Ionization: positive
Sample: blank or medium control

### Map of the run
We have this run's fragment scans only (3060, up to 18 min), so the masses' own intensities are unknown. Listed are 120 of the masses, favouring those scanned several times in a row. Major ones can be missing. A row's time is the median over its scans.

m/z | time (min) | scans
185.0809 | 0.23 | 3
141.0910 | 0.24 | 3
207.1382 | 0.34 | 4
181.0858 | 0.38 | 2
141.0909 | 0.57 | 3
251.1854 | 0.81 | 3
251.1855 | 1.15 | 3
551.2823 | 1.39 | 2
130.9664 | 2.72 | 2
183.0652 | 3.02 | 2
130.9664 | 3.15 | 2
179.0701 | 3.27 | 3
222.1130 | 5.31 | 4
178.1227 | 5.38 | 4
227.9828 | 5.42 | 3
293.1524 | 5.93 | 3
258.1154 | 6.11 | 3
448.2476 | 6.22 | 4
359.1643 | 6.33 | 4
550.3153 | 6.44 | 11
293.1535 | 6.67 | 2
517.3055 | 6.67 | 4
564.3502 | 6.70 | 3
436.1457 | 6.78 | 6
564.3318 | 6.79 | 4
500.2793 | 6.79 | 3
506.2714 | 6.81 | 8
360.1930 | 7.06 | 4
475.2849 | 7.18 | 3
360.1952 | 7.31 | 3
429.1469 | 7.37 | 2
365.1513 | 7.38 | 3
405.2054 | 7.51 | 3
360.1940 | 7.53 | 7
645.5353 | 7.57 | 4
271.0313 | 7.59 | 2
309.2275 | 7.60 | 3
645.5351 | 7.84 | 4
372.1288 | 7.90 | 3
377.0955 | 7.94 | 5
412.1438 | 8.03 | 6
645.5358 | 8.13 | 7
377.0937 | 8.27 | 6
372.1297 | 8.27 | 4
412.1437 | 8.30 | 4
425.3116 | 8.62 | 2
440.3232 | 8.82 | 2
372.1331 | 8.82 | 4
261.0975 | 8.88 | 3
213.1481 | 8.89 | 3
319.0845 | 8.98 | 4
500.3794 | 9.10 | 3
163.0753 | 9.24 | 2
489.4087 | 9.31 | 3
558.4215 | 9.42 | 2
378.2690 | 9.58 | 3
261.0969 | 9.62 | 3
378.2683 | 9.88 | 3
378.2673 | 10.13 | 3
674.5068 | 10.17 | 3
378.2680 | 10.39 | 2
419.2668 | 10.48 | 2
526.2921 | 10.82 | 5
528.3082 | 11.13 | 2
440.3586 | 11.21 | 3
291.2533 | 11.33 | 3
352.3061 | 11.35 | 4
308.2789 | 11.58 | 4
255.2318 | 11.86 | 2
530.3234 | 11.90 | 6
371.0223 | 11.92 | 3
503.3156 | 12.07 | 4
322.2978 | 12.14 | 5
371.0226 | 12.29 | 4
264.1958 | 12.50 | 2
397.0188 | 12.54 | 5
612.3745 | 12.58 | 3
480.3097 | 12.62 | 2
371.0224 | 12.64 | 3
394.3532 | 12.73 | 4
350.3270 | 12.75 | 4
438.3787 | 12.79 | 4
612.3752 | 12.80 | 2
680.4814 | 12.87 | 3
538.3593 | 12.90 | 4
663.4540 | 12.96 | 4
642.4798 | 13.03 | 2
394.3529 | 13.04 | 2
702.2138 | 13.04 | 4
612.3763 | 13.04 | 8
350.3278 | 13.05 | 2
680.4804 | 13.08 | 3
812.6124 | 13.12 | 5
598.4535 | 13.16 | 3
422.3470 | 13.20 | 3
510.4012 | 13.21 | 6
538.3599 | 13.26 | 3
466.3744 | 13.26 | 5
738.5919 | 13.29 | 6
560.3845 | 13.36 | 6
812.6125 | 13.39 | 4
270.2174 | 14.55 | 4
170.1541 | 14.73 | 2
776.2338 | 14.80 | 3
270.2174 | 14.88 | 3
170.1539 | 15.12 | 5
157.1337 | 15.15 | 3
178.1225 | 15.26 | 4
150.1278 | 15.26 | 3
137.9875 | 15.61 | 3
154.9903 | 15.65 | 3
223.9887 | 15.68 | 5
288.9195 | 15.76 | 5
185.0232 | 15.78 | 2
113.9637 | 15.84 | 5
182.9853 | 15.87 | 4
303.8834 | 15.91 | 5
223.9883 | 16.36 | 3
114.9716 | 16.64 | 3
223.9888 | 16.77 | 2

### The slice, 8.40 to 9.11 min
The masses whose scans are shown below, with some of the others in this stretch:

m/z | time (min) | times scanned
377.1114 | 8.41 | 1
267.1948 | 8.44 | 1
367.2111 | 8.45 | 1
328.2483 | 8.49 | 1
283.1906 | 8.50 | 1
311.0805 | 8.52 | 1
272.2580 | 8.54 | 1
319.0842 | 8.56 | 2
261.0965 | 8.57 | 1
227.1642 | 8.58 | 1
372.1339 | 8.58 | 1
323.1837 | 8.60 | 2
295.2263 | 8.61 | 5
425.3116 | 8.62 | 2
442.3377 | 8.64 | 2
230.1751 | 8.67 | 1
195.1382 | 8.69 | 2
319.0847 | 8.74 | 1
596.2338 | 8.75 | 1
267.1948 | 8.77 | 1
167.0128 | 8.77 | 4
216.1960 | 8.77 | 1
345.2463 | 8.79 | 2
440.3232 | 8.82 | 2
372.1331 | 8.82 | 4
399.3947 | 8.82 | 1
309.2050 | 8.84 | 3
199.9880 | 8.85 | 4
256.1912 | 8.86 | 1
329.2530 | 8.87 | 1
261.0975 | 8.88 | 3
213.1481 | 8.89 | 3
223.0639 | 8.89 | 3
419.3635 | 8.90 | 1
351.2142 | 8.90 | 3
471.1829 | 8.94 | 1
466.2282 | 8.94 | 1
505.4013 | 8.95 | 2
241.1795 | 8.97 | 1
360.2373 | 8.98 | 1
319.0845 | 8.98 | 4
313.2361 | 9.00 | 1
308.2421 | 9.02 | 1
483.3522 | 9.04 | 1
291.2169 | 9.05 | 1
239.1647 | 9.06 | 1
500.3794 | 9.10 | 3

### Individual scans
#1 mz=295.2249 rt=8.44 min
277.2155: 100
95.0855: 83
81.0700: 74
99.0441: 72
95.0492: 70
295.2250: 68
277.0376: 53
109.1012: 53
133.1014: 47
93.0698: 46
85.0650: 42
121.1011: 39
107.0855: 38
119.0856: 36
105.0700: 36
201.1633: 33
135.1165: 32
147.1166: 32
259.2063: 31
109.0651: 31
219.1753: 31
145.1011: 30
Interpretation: Ion formula C18H31O3+; adduct and structure open. Confidence 0.97.
Assigned peaks: 295.2250: C18H31O3+ (precursor); 277.2155: C18H29O2+; 259.2063: C18H27O+; 219.1753: C15H23O+; 201.1633: C15H21+; 147.1166: C11H15+; 145.1011: C11H13+; 135.1165: C10H15+; 133.1014: C10H13+; 121.1011: C9H13+; 119.0856: C9H11+; 109.1012: C8H13+; 109.0651: C7H9O+; 107.0855: C8H11+; 105.0700: C8H9+; 99.0441: C5H7O2+; 95.0855: C7H11+; 95.0492: C6H7O+; 93.0698: C7H9+; 85.0650: C5H9O+; 81.0700: C6H9+

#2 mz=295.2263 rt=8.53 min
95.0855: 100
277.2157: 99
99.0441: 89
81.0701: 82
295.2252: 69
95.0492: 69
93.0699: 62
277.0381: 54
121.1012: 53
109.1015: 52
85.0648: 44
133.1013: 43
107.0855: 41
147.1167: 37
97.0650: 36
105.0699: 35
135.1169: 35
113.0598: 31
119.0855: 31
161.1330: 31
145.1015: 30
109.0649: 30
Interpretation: Ion formula C18H31O3+; adduct and structure open. Confidence 1.00.
Assigned peaks: 295.2252: C18H31O3+ (precursor); 277.2157: C18H29O2+; 161.1330: C12H17+; 147.1167: C11H15+; 145.1015: C11H13+; 135.1169: C10H15+; 133.1013: C10H13+; 121.1012: C9H13+; 119.0855: C9H11+; 113.0598: C6H9O2+; 109.1015: C8H13+; 109.0649: C7H9O+; 107.0855: C8H11+; 105.0699: C8H9+; 99.0441: C5H7O2+; 97.0650: C6H9O+; 95.0855: C7H11+; 95.0492: C6H7O+; 93.0699: C7H9+; 85.0648: C5H9O+; 81.0701: C6H9+

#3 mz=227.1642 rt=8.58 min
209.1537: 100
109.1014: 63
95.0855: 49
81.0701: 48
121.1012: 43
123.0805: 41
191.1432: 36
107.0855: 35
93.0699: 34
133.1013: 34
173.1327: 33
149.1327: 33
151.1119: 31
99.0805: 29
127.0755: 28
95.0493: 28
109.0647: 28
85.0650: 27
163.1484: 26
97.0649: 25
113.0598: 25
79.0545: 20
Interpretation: Ion formula C13H23O3+; adduct and structure open. Confidence 1.00.
Assigned peaks: 209.1537: C13H21O2+; 191.1432: C13H19O+; 173.1327: C13H17+; 163.1484: C12H19+; 151.1119: C10H15O+; 149.1327: C11H17+; 133.1013: C10H13+; 127.0755: C7H11O2+; 123.0805: C8H11O+; 121.1012: C9H13+; 113.0598: C6H9O2+; 109.1014: C8H13+; 109.0647: C7H9O+; 107.0855: C8H11+; 99.0805: C6H11O+; 97.0649: C6H9O+; 95.0855: C7H11+; 95.0493: C6H7O+; 93.0699: C7H9+; 85.0650: C5H9O+; 81.0701: C6H9+; 79.0545: C6H7+

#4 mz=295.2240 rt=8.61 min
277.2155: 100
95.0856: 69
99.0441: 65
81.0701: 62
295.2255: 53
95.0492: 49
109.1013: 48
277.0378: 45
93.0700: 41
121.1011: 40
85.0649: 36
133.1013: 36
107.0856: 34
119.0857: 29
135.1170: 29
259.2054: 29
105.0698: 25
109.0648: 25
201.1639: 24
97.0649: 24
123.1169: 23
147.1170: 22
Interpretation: Best ion formula, uncertain: C18H31O3+. Confidence 0.82.
Assigned peaks: 295.2255: C18H31O3+ (precursor); 277.2155: C18H29O2+; 259.2054: C18H27O+; 201.1639: C15H21+; 147.1170: C11H15+; 135.1170: C10H15+; 133.1013: C10H13+; 123.1169: C9H15+; 121.1011: C9H13+; 119.0857: C9H11+; 109.1013: C8H13+; 109.0648: C7H9O+; 107.0856: C8H11+; 105.0698: C8H9+; 99.0441: C5H7O2+; 97.0649: C6H9O+; 95.0856: C7H11+; 95.0492: C6H7O+; 93.0700: C7H9+; 85.0649: C5H9O+; 81.0701: C6H9+

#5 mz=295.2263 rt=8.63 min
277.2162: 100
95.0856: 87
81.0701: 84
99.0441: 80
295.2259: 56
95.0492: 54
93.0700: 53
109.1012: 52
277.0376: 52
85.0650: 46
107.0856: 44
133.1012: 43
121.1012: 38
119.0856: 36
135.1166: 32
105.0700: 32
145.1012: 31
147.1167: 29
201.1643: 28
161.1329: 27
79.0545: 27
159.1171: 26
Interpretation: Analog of 1-methyl-4-(6-methylhept-5-en-2-yl)-2,3-dioxabicyclo[2.2.2]oct-5-ene (CC(C)=CCCC(C)C12C=CC(C)(CC1)OO2); mass difference +58.0419, +C3H6O. (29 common, 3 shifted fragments) Ion C18H31O3+, neutral C18H30O3. The link is tentative.
Assigned peaks: 295.2259: C18H31O3+ (precursor); 277.2162: C18H29O2+; 201.1643: C15H21+; 161.1329: C12H17+; 159.1171: C12H15+; 147.1167: C11H15+; 145.1012: C11H13+; 135.1166: C10H15+; 133.1012: C10H13+; 121.1012: C9H13+; 119.0856: C9H11+; 109.1012: C8H13+; 107.0856: C8H11+; 105.0700: C8H9+; 95.0856: C7H11+; 95.0492: C6H7O+; 93.0700: C7H9+; 85.0650: C5H9O+; 81.0701: C6H9+; 79.0545: C6H7+

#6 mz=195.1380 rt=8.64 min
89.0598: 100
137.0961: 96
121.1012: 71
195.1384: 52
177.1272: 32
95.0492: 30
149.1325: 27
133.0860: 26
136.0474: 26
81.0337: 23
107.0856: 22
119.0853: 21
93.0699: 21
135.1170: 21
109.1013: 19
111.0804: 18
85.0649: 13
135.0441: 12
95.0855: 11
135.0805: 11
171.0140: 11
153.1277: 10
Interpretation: Ion formula C12H19O2+; adduct and structure open. Confidence 0.92.
Assigned peaks: 195.1384: C12H19O2+ (precursor); 177.1272: C12H17O+; 153.1277: C10H17O+; 149.1325: C11H17+; 137.0961: C9H13O+; 135.1170: C10H15+; 135.0805: C9H11O+; 121.1012: C9H13+; 119.0853: C9H11+; 111.0804: C7H11O+; 109.1013: C8H13+; 107.0856: C8H11+; 95.0855: C7H11+; 95.0492: C6H7O+; 93.0699: C7H9+; 85.0649: C5H9O+; 81.0337: C5H5O+

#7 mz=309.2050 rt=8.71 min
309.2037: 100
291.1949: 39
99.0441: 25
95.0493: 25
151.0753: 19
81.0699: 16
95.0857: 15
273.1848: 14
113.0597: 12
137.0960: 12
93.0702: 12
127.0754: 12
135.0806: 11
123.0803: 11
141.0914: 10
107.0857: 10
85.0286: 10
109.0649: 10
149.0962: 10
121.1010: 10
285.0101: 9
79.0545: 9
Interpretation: Ion formula C18H29O4+; adduct and structure open. Confidence 0.90.
Assigned peaks: 309.2037: C18H29O4+ (precursor); 291.1949: C18H27O3+; 273.1848: C18H25O2+; 151.0753: C9H11O2+; 149.0962: C10H13O+; 141.0914: C8H13O2+; 137.0960: C9H13O+; 135.0806: C9H11O+; 127.0754: C7H11O2+; 123.0803: C8H11O+; 121.1010: C9H13+; 113.0597: C6H9O2+; 109.0649: C7H9O+; 107.0857: C8H11+; 99.0441: C5H7O2+; 95.0857: C7H11+; 95.0493: C6H7O+; 93.0702: C7H9+; 85.0286: C4H5O2+; 81.0699: C6H9+; 79.0545: C6H7+

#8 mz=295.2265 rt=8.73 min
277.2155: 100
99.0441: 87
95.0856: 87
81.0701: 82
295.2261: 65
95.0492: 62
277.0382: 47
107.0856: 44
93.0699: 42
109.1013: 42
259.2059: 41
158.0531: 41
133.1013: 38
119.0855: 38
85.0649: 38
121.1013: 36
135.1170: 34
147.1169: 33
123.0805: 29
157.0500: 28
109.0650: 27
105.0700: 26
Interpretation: Ion formula C18H31O3+; adduct and structure open. Confidence 1.00.
Assigned peaks: 295.2261: C18H31O3+ (precursor); 277.2155: C18H29O2+; 259.2059: C18H27O+; 147.1169: C11H15+; 135.1170: C10H15+; 133.1013: C10H13+; 123.0805: C8H11O+; 121.1013: C9H13+; 119.0855: C9H11+; 109.1013: C8H13+; 109.0650: C7H9O+; 107.0856: C8H11+; 105.0700: C8H9+; 99.0441: C5H7O2+; 95.0856: C7H11+; 95.0492: C6H7O+; 93.0699: C7H9+; 85.0649: C5H9O+; 81.0701: C6H9+

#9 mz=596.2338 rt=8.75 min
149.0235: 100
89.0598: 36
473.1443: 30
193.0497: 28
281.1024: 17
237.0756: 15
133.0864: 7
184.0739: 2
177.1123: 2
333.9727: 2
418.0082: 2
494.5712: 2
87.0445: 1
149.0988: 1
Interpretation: C28H38NO13+; most likely C28H34O13 as [M+NH4]+. No structure assigned. Confidence 0.99.
Candidates for C28H34O13 [M+NH4]+, with the chance of each: O=C(OCCOCCO)c1ccccc1C(=O)OCCOCCOC(=O)c1ccccc1C(=O)OCCOCCO (0.27); something else (0.73)
Assigned peaks: 281.1024: C14H17O6+; 237.0756: C12H13O5+; 193.0497: C10H9O4+; 149.0235: C8H5O3+; 133.0864: C6H13O3+; 89.0598: C4H9O2+

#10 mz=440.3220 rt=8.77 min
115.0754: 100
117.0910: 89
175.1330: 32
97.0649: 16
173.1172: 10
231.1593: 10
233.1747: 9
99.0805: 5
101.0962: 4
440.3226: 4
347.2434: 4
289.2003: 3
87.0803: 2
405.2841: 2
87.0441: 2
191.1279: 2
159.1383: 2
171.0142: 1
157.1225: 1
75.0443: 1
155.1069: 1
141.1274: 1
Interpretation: C21H46NO8+; most likely C21H42O8 as [M+NH4]+. No structure assigned. Confidence 0.98.
Candidates for C21H42O8 [M+NH4]+, with the chance of each: CC(O)COC(C)COC(C)COC(C)COC(C)COC(C)COCC1CO1 (in silico) (0.13); something else (0.87)
Assigned peaks: 440.3226: C21H46NO8+ (precursor); 233.1747: C12H25O4+; 231.1593: C12H23O4+; 175.1330: C9H19O3+; 173.1172: C9H17O3+; 117.0910: C6H13O2+; 115.0754: C6H11O2+; 101.0962: C6H13O+; 99.0805: C6H11O+; 97.0649: C6H9O+

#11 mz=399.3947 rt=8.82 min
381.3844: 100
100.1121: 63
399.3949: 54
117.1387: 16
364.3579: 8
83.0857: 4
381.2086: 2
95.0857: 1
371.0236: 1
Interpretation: C24H51N2O2+; most likely C24H50N2O2 as [M+H]+. No structure assigned. Confidence 0.99. Likely class: Fatty Acyls.
Assigned peaks: 399.3949: C24H51N2O2+ (precursor); 381.3844: C24H49N2O+; 364.3579: C24H46NO+; 117.1387: C6H17N2+; 100.1121: C6H14N+; 83.0857: C6H11+

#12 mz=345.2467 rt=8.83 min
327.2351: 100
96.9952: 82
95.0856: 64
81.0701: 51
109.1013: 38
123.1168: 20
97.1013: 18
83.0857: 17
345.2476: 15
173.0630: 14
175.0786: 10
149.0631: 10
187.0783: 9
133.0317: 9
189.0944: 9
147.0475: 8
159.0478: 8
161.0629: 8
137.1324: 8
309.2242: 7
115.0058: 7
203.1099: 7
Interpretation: Losses from the precursor: H2O to 327.2351. Small ions: 109.1013 C8H13+, 97.1013 C7H13+, 95.0856 C7H11+, 83.0857 C6H11+, 81.0701 C6H9+. Candidate ion formulas, none certain: C19H37O3S+, score 0.39. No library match.

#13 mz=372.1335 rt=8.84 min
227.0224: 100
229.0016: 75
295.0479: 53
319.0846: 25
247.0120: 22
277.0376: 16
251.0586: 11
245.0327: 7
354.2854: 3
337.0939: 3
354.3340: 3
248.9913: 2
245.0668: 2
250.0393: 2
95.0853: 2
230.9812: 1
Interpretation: Candidate ion formulas, none certain: C13H26NO9S+, score 0.08. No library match.

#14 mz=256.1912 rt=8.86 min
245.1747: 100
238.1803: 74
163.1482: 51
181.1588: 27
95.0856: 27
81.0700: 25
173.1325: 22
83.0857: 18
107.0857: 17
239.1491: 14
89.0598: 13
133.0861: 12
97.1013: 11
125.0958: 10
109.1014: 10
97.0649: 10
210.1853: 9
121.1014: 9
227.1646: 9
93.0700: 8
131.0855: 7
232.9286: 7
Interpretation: Ion formula C14H26NO3+; adduct and structure open. Confidence 1.00.
Assigned peaks: 238.1803: C14H24NO2+; 227.1646: C13H23O3+; 210.1853: C13H24NO+; 181.1588: C12H21O+; 173.1325: C13H17+; 163.1482: C12H19+; 131.0855: C10H11+; 125.0958: C8H13O+; 121.1014: C9H13+; 109.1014: C8H13+; 107.0857: C8H11+; 97.1013: C7H13+; 97.0649: C6H9O+; 95.0856: C7H11+; 93.0700: C7H9+; 83.0857: C6H11+; 81.0700: C6H9+

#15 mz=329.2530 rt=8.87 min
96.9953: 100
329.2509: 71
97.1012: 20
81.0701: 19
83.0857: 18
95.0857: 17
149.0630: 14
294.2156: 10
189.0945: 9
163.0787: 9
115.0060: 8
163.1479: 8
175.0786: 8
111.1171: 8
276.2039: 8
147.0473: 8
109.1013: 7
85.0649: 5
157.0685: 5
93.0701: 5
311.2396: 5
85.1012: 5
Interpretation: Losses from the precursor: H2O + NH3 to 294.2156. Small ions: 111.1171 C8H15+, 109.1013 C8H13+, 97.1012 C7H13+, 95.0857 C7H11+, 83.0857 C6H11+, 81.0701 C6H9+. No confident formula. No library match.

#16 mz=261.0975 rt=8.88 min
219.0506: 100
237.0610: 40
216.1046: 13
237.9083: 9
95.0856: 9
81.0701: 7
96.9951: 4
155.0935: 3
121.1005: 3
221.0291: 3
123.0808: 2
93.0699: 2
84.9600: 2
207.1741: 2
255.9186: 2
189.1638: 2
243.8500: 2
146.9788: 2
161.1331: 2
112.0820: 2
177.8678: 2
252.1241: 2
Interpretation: Losses from the precursor: C3H6 to 219.0506. Small ions: 95.0856 C7H11+, 81.0701 C6H9+. No confident formula. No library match.

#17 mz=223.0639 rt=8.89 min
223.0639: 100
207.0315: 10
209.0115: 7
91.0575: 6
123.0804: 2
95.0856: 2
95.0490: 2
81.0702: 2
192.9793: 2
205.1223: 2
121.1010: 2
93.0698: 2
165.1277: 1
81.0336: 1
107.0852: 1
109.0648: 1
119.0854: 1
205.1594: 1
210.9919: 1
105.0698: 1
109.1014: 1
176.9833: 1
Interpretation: Small ions: 95.0856 C7H11+, 81.0702 C6H9+. No confident formula. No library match.

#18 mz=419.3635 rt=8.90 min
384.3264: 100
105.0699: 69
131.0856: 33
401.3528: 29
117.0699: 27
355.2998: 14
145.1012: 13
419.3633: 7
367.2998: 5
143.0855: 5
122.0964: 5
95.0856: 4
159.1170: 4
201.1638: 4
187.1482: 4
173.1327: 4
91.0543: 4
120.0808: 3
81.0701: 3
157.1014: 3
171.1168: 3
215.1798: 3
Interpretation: C26H47N2O2+; most likely C26H46N2O2 as [M+H]+. No structure assigned. Confidence 0.85.
Assigned peaks: 419.3633: C26H47N2O2+ (precursor); 401.3528: C26H45N2O+; 384.3264: C26H42NO+; 355.2998: C25H39O+; 145.1012: C11H13+; 143.0855: C11H11+; 131.0856: C10H11+; 122.0964: C8H12N+; 117.0699: C9H9+; 105.0699: C8H9+; 95.0856: C7H11+

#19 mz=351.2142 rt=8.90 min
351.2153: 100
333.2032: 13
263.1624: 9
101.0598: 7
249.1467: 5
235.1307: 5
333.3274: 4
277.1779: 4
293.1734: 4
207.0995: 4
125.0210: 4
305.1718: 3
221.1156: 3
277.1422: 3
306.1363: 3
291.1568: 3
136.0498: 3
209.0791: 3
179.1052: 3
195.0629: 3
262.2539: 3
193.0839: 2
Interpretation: Best ion formula, uncertain: C20H31O5+. This scan alone may not settle the call. Confidence 0.68.
Assigned peaks: 351.2153: C20H31O5+ (precursor); 333.2032: C20H29O4+; 293.1734: C17H25O4+; 291.1568: C17H23O4+; 277.1779: C17H25O3+; 277.1422: C16H21O4+; 263.1624: C16H23O3+; 249.1467: C15H21O3+; 221.1156: C13H17O3+; 209.0791: C11H13O4+; 179.1052: C11H15O2+; 101.0598: C5H9O2+

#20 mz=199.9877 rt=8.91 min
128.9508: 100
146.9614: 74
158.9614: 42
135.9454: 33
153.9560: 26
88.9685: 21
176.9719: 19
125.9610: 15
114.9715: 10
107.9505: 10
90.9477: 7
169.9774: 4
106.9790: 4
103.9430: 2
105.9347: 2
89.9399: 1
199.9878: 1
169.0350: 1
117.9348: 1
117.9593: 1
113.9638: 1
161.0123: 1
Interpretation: Likely inorganic or metal-containing ion. Confidence 0.80.

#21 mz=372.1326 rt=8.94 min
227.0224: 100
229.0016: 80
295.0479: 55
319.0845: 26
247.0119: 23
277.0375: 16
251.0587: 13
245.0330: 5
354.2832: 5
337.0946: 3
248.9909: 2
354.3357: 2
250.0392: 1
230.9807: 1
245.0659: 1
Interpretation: Candidate ion formulas, none certain: C13H26NO9S+, score 0.23. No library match.

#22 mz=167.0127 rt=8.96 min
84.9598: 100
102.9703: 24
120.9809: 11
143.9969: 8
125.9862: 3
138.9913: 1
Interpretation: Likely inorganic or metal-containing ion. Confidence 0.80.

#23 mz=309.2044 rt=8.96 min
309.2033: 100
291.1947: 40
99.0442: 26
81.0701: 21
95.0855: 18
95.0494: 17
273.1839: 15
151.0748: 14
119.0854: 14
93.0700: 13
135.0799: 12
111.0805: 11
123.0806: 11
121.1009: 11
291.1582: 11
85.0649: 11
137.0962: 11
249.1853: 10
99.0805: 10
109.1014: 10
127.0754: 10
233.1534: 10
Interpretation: Best ion formula, uncertain: C18H29O4+. Confidence 0.83.
Assigned peaks: 309.2033: C18H29O4+ (precursor); 291.1947: C18H27O3+; 273.1839: C18H25O2+; 249.1853: C16H25O2+; 233.1534: C15H21O2+; 151.0748: C9H11O2+; 137.0962: C9H13O+; 135.0799: C9H11O+; 127.0754: C7H11O2+; 123.0806: C8H11O+; 121.1009: C9H13+; 119.0854: C9H11+; 111.0805: C7H11O+; 109.1014: C8H13+; 99.0805: C6H11O+; 99.0442: C5H7O2+; 95.0855: C7H11+; 95.0494: C6H7O+; 93.0700: C7H9+; 85.0649: C5H9O+; 81.0701: C6H9+

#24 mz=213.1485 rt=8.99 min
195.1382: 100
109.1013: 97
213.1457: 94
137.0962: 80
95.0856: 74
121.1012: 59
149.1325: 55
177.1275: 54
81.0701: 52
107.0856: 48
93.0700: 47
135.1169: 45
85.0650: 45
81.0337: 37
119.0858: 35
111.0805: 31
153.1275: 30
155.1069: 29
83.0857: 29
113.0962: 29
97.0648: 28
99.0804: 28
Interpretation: Losses from the precursor: H2O to 195.1382, 2 H2O to 177.1275, C2H4O2 to 153.1275, CH2O2 + H2O to 149.1325. Small ions: 149.1325 C11H17+, 109.1013 C8H13+, 107.0856 C8H11+, 95.0856 C7H11+, 93.0700 C7H9+, 83.0857 C6H11+, 81.0701 C6H9+. No confident formula. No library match.

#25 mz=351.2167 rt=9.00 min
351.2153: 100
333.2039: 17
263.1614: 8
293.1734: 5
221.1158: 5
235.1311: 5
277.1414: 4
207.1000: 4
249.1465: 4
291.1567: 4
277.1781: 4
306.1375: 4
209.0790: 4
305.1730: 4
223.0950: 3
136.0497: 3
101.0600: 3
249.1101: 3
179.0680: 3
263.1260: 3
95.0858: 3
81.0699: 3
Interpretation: Best ion formula, uncertain: C20H31O5+. Confidence 0.73.
Assigned peaks: 351.2153: C20H31O5+ (precursor); 333.2039: C20H29O4+; 305.1730: C18H25O4+; 293.1734: C17H25O4+; 291.1567: C17H23O4+; 277.1781: C17H25O3+; 277.1414: C16H21O4+; 263.1260: C15H19O4+; 249.1465: C15H21O3+; 249.1101: C14H17O4+; 235.1311: C14H19O3+; 223.0950: C12H15O4+; 221.1158: C13H17O3+; 209.0790: C11H13O4+; 207.1000: C12H15O3+; 101.0600: C5H9O2+; 95.0858: C7H11+; 81.0699: C6H9+

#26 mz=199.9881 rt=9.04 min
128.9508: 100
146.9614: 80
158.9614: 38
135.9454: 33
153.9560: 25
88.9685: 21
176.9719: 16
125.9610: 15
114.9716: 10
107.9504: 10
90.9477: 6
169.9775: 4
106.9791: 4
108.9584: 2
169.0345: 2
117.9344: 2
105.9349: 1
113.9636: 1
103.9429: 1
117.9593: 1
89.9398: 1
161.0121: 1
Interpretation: Likely inorganic or metal-containing ion. Confidence 0.80.

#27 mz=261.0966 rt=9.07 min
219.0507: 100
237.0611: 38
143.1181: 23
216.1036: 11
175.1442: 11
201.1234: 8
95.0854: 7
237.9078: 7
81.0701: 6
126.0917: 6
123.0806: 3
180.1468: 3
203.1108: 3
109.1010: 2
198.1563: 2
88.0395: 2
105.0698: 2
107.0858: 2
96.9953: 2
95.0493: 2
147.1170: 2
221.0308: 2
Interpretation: Losses from the precursor: C3H6 to 219.0507. Small ions: 81.0701 C6H9+. No confident formula. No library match.

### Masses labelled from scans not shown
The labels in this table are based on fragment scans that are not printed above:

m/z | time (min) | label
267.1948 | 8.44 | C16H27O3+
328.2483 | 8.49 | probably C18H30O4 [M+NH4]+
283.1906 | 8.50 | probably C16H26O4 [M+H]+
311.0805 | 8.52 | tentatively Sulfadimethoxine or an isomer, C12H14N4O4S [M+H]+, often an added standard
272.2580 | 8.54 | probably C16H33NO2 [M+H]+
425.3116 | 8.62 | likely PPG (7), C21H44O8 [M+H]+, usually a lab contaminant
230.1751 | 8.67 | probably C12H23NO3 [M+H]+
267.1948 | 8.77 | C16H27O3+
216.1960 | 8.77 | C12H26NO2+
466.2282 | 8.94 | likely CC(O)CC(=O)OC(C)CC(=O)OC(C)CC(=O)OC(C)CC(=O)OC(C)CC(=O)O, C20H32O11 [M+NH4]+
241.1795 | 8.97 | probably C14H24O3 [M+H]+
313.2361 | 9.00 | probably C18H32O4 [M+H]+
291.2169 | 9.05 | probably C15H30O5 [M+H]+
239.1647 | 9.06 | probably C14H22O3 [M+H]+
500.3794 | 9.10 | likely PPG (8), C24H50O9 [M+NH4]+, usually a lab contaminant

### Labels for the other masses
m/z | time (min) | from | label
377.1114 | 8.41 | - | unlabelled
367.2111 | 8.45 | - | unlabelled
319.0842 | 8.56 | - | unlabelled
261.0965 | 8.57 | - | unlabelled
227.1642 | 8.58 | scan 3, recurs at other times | C13H23O3+ (perhaps background, or a peak's tail)
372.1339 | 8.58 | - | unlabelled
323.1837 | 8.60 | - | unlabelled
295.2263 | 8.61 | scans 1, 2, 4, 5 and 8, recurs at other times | C18H31O3+ (perhaps background, or a peak's tail)
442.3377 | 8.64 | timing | probably [M+NH4]+ of the molecule that gives 425.3116 (likely PPG (7)), usually a lab contaminant
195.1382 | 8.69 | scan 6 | C12H19O2+
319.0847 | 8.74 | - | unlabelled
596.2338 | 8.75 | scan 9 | probably C28H34O13 [M+NH4]+
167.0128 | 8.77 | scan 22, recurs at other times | probably an inorganic or metal-containing ion (perhaps background, or a peak's tail)
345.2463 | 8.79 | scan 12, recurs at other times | unlabelled (perhaps background, or a peak's tail)
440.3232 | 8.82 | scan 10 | probably C21H42O8 [M+NH4]+
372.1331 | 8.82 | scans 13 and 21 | unlabelled
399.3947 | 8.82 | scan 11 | probably C24H50N2O2 [M+H]+
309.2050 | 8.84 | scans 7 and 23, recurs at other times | C18H29O4+ (perhaps background, or a peak's tail)
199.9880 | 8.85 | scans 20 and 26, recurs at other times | probably an inorganic or metal-containing ion (perhaps background, or a peak's tail)
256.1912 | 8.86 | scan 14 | C14H26NO3+
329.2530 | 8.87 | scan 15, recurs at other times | unlabelled (perhaps background, or a peak's tail)
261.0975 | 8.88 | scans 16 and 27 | unlabelled
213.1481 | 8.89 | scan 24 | unlabelled
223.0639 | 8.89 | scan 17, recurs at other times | unlabelled (perhaps background, or a peak's tail)
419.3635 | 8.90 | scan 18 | probably C26H46N2O2 [M+H]+
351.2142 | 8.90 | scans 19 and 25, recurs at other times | tentatively C20H31O5+ (perhaps background, or a peak's tail)
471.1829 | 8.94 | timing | probably [M+Na]+ of the molecule that gives 466.2282 (C20H32O11)
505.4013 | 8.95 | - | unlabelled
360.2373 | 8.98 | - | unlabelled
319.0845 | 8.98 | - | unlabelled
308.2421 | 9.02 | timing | probably [M+NH4]+ of the molecule that gives 291.2169 (C15H30O5)
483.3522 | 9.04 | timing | probably [M+H]+ of the molecule that gives 500.3794 (likely PPG (8)), usually a lab contaminant

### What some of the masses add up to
- At 8.62 min, 2 masses probably come from one molecule, likely PPG (7) (C21H44O8), usually a lab contaminant: 425.3116 [M+H]+ and 442.3377 [M+NH4]+.
- At 8.94 min, 2 masses probably come from one molecule, likely CC(O)CC(=O)OC(C)CC(=O)OC(C)CC(=O)OC(C)CC(=O)OC(C)CC(=O)O (C20H32O11): 466.2282 [M+NH4]+ and 471.1829 [M+Na]+.
- At 9.05 min, 2 masses probably come from one molecule, C15H30O5: 291.2169 [M+H]+ and 308.2421 [M+NH4]+.
- At 9.10 min, 2 masses probably come from one molecule, likely PPG (8) (C24H50O9), usually a lab contaminant: 500.3794 [M+NH4]+ and 483.3522 [M+H]+.